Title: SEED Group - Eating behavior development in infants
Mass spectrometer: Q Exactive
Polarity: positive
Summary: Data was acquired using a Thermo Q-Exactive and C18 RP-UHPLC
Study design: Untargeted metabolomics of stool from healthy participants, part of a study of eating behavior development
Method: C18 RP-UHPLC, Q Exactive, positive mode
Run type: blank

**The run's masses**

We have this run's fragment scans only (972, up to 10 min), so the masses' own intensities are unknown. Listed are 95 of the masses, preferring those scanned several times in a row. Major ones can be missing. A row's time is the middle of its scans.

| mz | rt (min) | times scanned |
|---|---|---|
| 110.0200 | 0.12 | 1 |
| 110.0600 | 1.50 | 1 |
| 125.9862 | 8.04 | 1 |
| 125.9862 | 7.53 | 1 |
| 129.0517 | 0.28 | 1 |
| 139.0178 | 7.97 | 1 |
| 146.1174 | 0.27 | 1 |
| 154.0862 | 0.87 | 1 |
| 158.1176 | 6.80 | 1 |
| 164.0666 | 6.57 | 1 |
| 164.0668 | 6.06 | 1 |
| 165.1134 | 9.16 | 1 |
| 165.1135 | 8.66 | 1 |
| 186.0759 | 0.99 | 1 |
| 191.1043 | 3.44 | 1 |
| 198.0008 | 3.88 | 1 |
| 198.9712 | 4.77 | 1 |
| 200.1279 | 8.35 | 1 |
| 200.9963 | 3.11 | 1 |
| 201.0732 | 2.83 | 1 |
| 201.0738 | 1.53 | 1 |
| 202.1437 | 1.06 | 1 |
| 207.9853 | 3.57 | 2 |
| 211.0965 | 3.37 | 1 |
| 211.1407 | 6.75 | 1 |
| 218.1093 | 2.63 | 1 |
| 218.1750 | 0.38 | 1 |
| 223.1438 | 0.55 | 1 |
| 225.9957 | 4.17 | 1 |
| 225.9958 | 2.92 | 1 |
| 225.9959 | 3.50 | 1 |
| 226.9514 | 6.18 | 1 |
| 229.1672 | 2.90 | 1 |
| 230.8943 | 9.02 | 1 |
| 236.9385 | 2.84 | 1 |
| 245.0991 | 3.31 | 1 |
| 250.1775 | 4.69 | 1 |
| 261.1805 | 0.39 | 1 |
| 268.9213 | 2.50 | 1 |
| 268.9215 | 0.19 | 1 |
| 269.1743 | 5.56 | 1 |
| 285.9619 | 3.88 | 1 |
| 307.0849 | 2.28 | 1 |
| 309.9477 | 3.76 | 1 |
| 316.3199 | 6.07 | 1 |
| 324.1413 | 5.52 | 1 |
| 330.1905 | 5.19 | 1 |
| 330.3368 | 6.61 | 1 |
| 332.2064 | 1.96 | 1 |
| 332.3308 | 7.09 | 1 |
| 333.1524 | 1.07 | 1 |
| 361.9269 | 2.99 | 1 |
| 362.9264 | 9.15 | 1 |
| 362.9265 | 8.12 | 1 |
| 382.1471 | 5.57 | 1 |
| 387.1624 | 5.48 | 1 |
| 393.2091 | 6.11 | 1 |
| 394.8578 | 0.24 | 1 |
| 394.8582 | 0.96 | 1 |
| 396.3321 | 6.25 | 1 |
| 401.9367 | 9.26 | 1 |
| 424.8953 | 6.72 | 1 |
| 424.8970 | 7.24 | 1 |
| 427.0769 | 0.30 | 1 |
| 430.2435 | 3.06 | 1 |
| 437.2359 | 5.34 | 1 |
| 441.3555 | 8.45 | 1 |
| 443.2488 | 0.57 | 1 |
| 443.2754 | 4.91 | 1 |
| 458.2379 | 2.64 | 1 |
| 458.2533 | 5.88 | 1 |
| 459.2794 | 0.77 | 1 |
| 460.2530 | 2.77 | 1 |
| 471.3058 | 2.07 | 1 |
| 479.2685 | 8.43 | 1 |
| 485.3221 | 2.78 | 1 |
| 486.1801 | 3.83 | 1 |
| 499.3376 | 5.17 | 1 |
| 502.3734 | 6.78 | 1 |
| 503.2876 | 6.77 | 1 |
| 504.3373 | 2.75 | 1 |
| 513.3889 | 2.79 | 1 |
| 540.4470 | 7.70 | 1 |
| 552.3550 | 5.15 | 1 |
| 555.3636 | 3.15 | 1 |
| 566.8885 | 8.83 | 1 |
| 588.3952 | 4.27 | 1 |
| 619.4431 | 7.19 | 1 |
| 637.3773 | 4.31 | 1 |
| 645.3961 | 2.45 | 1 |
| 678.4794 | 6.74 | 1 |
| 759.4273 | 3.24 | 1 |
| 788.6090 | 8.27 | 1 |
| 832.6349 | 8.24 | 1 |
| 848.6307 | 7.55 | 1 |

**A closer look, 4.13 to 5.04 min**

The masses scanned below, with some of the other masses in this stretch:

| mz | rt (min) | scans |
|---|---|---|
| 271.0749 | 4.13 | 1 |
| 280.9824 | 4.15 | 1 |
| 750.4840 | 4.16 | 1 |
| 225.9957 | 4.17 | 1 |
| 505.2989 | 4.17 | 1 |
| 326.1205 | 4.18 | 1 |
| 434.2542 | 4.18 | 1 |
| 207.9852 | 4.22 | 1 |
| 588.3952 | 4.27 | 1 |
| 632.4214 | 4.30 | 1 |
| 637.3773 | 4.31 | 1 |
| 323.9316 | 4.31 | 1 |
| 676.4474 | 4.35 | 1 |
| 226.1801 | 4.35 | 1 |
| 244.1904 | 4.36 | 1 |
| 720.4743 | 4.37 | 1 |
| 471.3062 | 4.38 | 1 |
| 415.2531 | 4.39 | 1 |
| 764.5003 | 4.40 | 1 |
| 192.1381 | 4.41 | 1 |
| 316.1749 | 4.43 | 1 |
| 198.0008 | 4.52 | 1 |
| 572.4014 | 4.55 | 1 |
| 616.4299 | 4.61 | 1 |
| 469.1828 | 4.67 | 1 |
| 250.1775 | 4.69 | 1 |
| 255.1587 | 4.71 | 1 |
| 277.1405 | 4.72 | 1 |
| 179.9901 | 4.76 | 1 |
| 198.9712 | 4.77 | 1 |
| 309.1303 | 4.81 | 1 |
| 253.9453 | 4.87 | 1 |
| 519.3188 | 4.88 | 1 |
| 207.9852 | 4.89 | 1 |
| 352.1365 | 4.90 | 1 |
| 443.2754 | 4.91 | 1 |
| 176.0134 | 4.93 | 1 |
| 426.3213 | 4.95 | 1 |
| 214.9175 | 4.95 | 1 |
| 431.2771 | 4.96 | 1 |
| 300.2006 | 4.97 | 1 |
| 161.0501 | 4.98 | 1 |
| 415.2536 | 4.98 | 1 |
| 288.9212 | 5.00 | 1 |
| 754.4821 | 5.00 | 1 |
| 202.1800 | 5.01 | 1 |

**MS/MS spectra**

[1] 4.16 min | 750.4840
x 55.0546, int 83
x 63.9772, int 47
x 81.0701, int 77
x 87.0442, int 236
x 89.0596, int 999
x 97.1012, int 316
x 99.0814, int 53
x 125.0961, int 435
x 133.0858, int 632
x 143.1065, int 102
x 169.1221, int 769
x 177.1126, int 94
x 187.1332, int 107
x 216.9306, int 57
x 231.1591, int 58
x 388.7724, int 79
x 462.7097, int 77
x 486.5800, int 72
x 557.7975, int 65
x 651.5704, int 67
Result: C34H72NO16+; most likely C34H68O16 as [M+NH4]+. No structure assigned. (p = 0.86).
Assigned peaks:
  231.1591: C12H23O4+
  187.1332: C10H19O3+
  177.1126: C8H17O4+
  169.1221: C10H17O2+
  143.1065: C8H15O2+
  133.0858: C6H13O3+
  125.0961: C8H13O+
  97.1012: C7H13+
  89.0596: C4H9O2+
  87.0442: C4H7O2+
  81.0701: C6H9+
  55.0546: C4H7+

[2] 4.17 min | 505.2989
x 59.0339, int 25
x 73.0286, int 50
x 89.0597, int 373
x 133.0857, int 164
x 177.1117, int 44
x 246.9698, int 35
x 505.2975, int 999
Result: C23H46NaO10+; most likely C23H46O10 as [M+Na]+. No structure assigned. Another ion of the same compound would help confirm this. (p = 0.79).
Assigned peaks:
  505.2975: precursor
  177.1117: C8H17O4+
  133.0857: C6H13O3+
  89.0597: C4H9O2+
  73.0286: C3H5O2+

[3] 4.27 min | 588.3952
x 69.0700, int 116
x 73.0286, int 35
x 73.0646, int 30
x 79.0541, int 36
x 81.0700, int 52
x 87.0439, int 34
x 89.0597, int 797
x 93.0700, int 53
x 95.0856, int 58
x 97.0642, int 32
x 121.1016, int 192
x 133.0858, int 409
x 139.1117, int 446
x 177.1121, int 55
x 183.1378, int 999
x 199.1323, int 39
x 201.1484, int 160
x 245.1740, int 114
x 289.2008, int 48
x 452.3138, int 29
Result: C27H58NO12+; most likely C27H54O12 as [M+NH4]+. No structure assigned. (p = 0.98).
Assigned peaks:
  289.2008: C15H29O5+
  245.1740: C13H25O4+
  201.1484: C11H21O3+
  183.1378: C11H19O2+
  177.1121: C8H17O4+
  139.1117: C9H15O+
  133.0858: C6H13O3+
  121.1016: C9H13+
  95.0856: C7H11+
  93.0700: C7H9+
  89.0597: C4H9O2+
  81.0700: C6H9+
  69.0700: C5H9+

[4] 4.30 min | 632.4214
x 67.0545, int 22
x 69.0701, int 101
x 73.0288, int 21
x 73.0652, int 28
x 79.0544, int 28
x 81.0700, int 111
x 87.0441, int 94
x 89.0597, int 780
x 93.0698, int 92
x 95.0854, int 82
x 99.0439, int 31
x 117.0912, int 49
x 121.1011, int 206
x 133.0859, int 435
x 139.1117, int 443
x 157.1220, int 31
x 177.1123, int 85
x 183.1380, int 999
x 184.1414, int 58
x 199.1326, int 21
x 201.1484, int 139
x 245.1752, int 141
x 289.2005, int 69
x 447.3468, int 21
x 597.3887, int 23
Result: C29H62NO13+; most likely C29H58O13 as [M+NH4]+. No structure assigned. (p = 0.97).
Assigned peaks:
  289.2005: C15H29O5+
  245.1752: C13H25O4+
  201.1484: C11H21O3+
  183.1380: C11H19O2+
  177.1123: C8H17O4+
  139.1117: C9H15O+
  133.0859: C6H13O3+
  121.1011: C9H13+
  117.0912: C6H13O2+
  95.0854: C7H11+
  93.0698: C7H9+
  89.0597: C4H9O2+
  87.0441: C4H7O2+
  81.0700: C6H9+
  69.0701: C5H9+

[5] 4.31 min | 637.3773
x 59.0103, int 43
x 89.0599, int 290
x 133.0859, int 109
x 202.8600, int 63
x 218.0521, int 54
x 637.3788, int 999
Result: Appears at about the same time as scan 4, and together they fit one molecule, C29H58O13, as [M+NH4]+ there and [M+Na]+ here. That would make the ion C29H58NaO13+.
Assigned peaks:
  637.3788: precursor
  133.0859: C6H13O3+
  89.0599: C4H9O2+

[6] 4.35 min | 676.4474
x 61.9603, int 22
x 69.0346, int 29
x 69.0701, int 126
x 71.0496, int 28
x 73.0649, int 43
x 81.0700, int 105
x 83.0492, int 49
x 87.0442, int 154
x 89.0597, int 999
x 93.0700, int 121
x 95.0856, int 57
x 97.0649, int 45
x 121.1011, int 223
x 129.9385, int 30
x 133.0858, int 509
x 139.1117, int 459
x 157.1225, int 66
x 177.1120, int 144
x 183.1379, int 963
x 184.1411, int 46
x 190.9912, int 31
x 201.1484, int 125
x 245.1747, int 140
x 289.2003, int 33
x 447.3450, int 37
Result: C31H66NO14+; most likely C31H62O14 as [M+NH4]+. No structure assigned. (p = 0.93).
Assigned peaks:
  245.1747: C13H25O4+
  201.1484: C11H21O3+
  183.1379: C11H19O2+
  177.1120: C8H17O4+
  157.1225: C9H17O2+
  139.1117: C9H15O+
  133.0858: C6H13O3+
  121.1011: C9H13+
  97.0649: C6H9O+
  95.0856: C7H11+
  93.0700: C7H9+
  89.0597: C4H9O2+
  87.0442: C4H7O2+
  83.0492: C5H7O+
  81.0700: C6H9+
  73.0649: C4H9O+
  69.0701: C5H9+

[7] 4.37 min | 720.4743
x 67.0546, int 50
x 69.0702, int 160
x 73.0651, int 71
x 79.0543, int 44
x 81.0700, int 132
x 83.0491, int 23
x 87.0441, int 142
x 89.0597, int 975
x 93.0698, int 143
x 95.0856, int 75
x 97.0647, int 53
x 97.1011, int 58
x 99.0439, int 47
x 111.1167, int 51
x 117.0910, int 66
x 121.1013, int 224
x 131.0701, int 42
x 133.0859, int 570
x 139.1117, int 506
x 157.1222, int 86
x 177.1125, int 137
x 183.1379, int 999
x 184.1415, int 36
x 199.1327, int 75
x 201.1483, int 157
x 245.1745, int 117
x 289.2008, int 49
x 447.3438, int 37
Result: C33H70NO15+; most likely C33H66O15 as [M+NH4]+. No structure assigned. (p = 0.94).
Assigned peaks:
  289.2008: C15H29O5+
  245.1745: C13H25O4+
  201.1483: C11H21O3+
  199.1327: C11H19O3+
  183.1379: C11H19O2+
  177.1125: C8H17O4+
  157.1222: C9H17O2+
  139.1117: C9H15O+
  133.0859: C6H13O3+
  131.0701: C6H11O3+
  121.1013: C9H13+
  117.0910: C6H13O2+
  111.1167: C8H15+
  99.0439: C5H7O2+
  97.1011: C7H13+
  97.0647: C6H9O+
  95.0856: C7H11+
  93.0698: C7H9+
  89.0597: C4H9O2+
  87.0441: C4H7O2+
  81.0700: C6H9+
  79.0543: C6H7+
  73.0651: C4H9O+
  69.0702: C5H9+
  67.0546: C5H7+

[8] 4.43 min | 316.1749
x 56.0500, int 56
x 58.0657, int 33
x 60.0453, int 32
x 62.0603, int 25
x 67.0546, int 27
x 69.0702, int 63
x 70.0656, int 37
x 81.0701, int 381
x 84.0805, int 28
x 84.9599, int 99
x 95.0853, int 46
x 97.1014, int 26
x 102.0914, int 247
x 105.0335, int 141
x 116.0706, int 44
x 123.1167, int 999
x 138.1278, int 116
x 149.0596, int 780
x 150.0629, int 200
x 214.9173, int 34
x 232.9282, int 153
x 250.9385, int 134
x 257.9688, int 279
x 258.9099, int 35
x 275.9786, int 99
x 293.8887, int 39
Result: The ion is C15H26NO6+. (p = 0.97).
Assigned peaks:
  149.0596: C9H9O2+
  123.1167: C9H15+
  105.0335: C7H5O+
  95.0853: C7H11+
  81.0701: C6H9+
  69.0702: C5H9+

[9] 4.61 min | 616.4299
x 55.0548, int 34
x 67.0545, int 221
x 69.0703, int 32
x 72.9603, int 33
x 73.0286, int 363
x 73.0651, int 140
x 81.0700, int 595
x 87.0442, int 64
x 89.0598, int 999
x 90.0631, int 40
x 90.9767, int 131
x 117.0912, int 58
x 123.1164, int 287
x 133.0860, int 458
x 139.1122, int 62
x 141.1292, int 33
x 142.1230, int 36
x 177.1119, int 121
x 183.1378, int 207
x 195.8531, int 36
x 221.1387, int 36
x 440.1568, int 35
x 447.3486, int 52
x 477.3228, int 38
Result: Low-mass fragments fit 139.1122 C9H15O+, 133.0860 C6H13O3+, 123.1164 C9H15+, 117.0912 C6H13O2+, 89.0598 C4H9O2+, 87.0442 C4H7O2+, 81.0700 C6H9+, 73.0651 C4H9O+, 73.0286 C3H5O2+, 67.0545 C5H7+.

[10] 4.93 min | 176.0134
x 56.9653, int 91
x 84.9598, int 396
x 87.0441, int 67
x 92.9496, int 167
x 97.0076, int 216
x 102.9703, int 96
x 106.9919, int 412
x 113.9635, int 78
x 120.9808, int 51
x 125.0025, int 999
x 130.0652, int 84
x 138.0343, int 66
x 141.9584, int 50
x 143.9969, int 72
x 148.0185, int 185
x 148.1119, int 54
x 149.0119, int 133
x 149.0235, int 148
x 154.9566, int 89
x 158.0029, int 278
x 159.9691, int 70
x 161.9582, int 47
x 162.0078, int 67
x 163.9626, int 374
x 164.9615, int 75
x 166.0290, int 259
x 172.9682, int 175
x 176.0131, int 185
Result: Probably not a sample metabolite as such: calcium adduct ion, CaC6H6N3O+. (p = 0.83)

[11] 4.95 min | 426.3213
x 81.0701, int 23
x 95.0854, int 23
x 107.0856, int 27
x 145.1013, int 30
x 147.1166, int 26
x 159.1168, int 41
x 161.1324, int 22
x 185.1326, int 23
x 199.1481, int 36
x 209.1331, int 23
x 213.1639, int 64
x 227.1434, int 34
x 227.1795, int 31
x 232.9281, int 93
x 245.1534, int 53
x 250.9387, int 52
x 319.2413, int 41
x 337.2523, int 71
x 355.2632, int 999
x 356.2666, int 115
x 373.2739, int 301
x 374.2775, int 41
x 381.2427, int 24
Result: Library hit: cholic acid; C24H40O5; [M+NH4]+; CC(CCC(=O)O)C1CCC2C3C(O)CC4CC(O)CCC4(C)C3CC(O)C12C. A positional isomer or stereoisomer could give the same spectrum. Compound class: Lipids and lipid-like molecules / Steroids and steroid derivatives.
Assigned peaks:
  373.2739: C24H37O3+
  355.2632: C24H35O2+
  337.2523: C24H33O+
  227.1795: C17H23+
  227.1434: C16H19O+
  213.1639: C16H21+
  209.1331: C16H17+
  199.1481: C15H19+
  185.1326: C14H17+
  161.1324: C12H17+
  159.1168: C12H15+
  147.1166: C11H15+
  145.1013: C11H13+
  107.0856: C8H11+
  95.0854: C7H11+
  81.0701: C6H9+

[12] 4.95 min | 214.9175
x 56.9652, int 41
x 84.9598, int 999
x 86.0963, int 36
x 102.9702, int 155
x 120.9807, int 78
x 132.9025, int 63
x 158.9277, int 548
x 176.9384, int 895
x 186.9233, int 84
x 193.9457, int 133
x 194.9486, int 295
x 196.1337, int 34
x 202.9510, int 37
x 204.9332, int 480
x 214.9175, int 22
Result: Likely inorganic or metal-containing ion. (p = 0.80)

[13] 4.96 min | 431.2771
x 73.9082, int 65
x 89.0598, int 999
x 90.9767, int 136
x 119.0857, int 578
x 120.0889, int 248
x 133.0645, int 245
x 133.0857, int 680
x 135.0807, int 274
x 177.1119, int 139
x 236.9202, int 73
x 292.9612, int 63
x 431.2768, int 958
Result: Elutes with scan 11, and together they fit one molecule, C24H40O5, as [M+NH4]+ there and [M+Na]+ here. So this ion is probably C24H40NaO5+.
Assigned peaks:
  431.2768: precursor
  135.0807: C9H11O+
  133.0645: C9H9O+
  119.0857: C9H11+

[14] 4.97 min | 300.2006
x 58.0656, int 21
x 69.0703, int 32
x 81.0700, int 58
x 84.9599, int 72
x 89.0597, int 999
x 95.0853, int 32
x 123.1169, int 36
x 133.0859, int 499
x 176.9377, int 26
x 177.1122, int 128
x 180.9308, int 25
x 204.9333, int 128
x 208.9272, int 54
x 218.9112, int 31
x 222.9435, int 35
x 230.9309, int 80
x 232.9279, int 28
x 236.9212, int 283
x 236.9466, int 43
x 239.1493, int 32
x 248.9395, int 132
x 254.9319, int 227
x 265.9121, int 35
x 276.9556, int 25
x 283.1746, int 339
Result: [M+NH4]+ of C12H26O7, probably Hexaethylene glycol, OCCOCCOCCOCCOCCOCCO. (p = 0.80).
Assigned peaks:
  283.1746: C12H27O7+
  133.0859: C6H13O3+
  89.0597: C4H9O2+
  81.0700: C6H9+
Possible structures for C12H26O7 [M+NH4]+ (probability):
  Hexaethylene glycol, OCCOCCOCCOCCOCCOCCO (80%)
  none of these (20%)

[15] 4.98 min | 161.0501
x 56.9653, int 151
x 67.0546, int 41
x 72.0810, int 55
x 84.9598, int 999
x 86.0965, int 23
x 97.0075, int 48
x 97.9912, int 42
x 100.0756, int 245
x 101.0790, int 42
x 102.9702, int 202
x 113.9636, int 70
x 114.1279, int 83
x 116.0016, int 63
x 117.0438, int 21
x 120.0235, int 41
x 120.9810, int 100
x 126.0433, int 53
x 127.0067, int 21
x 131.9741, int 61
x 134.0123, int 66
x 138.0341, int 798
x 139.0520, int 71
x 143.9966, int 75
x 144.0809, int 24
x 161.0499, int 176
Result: Not annotated.

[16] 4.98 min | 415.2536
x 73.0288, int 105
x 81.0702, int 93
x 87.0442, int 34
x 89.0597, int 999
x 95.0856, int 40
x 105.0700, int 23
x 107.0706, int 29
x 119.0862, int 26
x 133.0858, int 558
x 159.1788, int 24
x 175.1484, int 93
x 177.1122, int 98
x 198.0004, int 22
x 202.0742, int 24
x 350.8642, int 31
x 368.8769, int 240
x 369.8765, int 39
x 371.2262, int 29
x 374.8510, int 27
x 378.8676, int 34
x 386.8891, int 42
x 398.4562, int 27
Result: [M+H]+ of C18H38O10; best candidate, uncertain: Nonaethylene glycol, OCCOCCOCCOCCOCCOCCOCCOCCOCCO. (p = 0.59). Class: Organooxygen compounds.
Assigned peaks:
  177.1122: C8H17O4+
  175.1484: C13H19+
  133.0858: C6H13O3+
  95.0856: C7H11+
  89.0597: C4H9O2+
  81.0702: C6H9+
  73.0288: C3H5O2+
Possible structures for C18H38O10 [M+H]+ (probability):
  Nonaethylene glycol, OCCOCCOCCOCCOCCOCCOCCOCCOCCO (59%)
  none of these (41%)

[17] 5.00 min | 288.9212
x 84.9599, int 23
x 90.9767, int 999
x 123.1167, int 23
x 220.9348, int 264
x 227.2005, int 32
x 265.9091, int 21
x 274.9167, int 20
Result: Likely inorganic or metal-containing ion. (p = 0.80)

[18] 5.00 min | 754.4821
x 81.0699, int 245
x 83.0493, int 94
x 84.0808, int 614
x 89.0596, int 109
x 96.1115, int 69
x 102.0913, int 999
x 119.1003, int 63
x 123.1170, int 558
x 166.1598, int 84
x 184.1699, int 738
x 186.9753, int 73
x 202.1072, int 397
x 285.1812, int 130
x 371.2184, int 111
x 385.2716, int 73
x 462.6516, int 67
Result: Low-mass fragments fit 166.1598 C11H20N+, 123.1170 C9H15+, 89.0596 C4H9O2+, 84.0808 C5H10N+, 83.0493 C5H7O+, 81.0699 C6H9+.

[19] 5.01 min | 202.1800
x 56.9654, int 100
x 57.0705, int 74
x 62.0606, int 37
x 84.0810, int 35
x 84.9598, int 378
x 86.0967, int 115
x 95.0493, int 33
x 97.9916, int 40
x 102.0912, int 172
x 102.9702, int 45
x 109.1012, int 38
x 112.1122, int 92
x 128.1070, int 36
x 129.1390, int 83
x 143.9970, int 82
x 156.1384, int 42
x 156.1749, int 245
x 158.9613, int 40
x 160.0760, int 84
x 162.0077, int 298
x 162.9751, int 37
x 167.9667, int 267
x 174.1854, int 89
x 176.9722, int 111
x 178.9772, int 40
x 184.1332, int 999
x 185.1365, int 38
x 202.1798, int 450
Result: C11H24NO2+; most likely C11H23NO2 as [M+H]+. No structure assigned. Much of the strong signal is not assigned to this ion.

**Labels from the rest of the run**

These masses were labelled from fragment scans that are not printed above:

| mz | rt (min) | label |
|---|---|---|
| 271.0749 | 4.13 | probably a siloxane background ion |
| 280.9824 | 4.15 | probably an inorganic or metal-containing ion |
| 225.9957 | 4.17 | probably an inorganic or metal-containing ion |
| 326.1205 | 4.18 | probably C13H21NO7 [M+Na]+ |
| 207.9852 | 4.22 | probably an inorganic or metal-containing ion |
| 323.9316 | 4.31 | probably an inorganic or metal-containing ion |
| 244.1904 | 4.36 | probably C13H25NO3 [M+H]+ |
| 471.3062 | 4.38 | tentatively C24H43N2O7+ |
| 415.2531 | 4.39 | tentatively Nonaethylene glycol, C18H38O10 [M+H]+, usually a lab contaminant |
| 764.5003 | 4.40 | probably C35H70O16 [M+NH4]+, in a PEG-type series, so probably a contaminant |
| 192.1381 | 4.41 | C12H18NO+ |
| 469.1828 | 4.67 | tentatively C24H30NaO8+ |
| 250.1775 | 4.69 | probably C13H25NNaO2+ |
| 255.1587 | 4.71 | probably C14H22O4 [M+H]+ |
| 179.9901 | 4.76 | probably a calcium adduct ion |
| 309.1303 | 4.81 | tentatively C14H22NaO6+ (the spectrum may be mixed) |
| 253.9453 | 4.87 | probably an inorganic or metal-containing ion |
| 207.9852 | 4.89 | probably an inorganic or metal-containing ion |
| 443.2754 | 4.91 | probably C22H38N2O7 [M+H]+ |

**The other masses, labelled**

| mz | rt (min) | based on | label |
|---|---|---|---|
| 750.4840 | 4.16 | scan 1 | probably C34H68O16 [M+NH4]+ |
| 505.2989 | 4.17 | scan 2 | probably C23H46O10 [M+Na]+ |
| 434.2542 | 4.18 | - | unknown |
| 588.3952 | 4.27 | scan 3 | probably C27H54O12 [M+NH4]+, in a PEG-type series, so probably a contaminant |
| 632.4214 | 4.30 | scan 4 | probably C29H58O13 [M+NH4]+, in a PEG-type series, so probably a contaminant |
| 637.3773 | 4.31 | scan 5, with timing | probably [M+Na]+ of the molecule that gives 632.4214 (C29H58O13), in a PEG-type series, so probably a contaminant |
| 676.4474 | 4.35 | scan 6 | probably C31H62O14 [M+NH4]+, in a PEG-type series, so probably a contaminant |
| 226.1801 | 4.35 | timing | probably [M+H-H2O]+ of the molecule that gives 244.1904 (C13H25NO3) |
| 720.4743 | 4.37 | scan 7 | probably C33H66O15 [M+NH4]+, in a PEG-type series, so probably a contaminant |
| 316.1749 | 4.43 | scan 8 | C15H26NO6+ |
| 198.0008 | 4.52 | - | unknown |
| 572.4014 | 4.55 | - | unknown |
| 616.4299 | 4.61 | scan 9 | unknown |
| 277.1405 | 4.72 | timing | probably [M+Na]+ of the molecule that gives 255.1587 (C14H22O4) |
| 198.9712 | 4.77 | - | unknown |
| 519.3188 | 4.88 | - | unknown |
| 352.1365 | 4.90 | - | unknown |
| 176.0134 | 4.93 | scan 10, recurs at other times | probably a calcium adduct ion (perhaps background, or a peak's tail) |
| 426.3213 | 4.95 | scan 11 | putatively cholic acid, C24H40O5 [M+NH4]+ |
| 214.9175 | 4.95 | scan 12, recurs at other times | probably an inorganic or metal-containing ion (perhaps background, or a peak's tail) |
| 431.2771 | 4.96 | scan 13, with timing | probably [M+Na]+ of the molecule that gives 426.3213 (putatively cholic acid) |
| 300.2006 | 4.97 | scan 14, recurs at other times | likely Hexaethylene glycol, C12H26O7 [M+NH4]+, usually a lab contaminant (perhaps background, or a peak's tail) |
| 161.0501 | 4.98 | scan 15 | unknown |
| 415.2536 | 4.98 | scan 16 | tentatively Nonaethylene glycol, C18H38O10 [M+H]+, usually a lab contaminant |
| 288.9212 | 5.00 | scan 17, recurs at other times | probably an inorganic or metal-containing ion (perhaps background, or a peak's tail) |
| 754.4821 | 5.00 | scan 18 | unknown |
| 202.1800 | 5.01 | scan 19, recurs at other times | probably C11H23NO2 [M+H]+ (the spectrum may be mixed) (perhaps background, or a peak's tail) |

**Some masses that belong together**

- At 4.30 min, 2 masses probably come from one molecule, C29H58O13, in a PEG-type series, so probably a contaminant: 632.4214 [M+NH4]+ and 637.3773 [M+Na]+.
- At 4.36 min, 2 masses probably come from one molecule, C13H25NO3: 244.1904 [M+H]+ and 226.1801 [M+H-H2O]+.
- At 4.71 min, 2 masses probably come from one molecule, C14H22O4: 255.1587 [M+H]+ and 277.1405 [M+Na]+.
- At 4.95 min, 2 masses probably come from one molecule, putatively cholic acid (C24H40O5): 426.3213 [M+NH4]+ and 431.2771 [M+Na]+.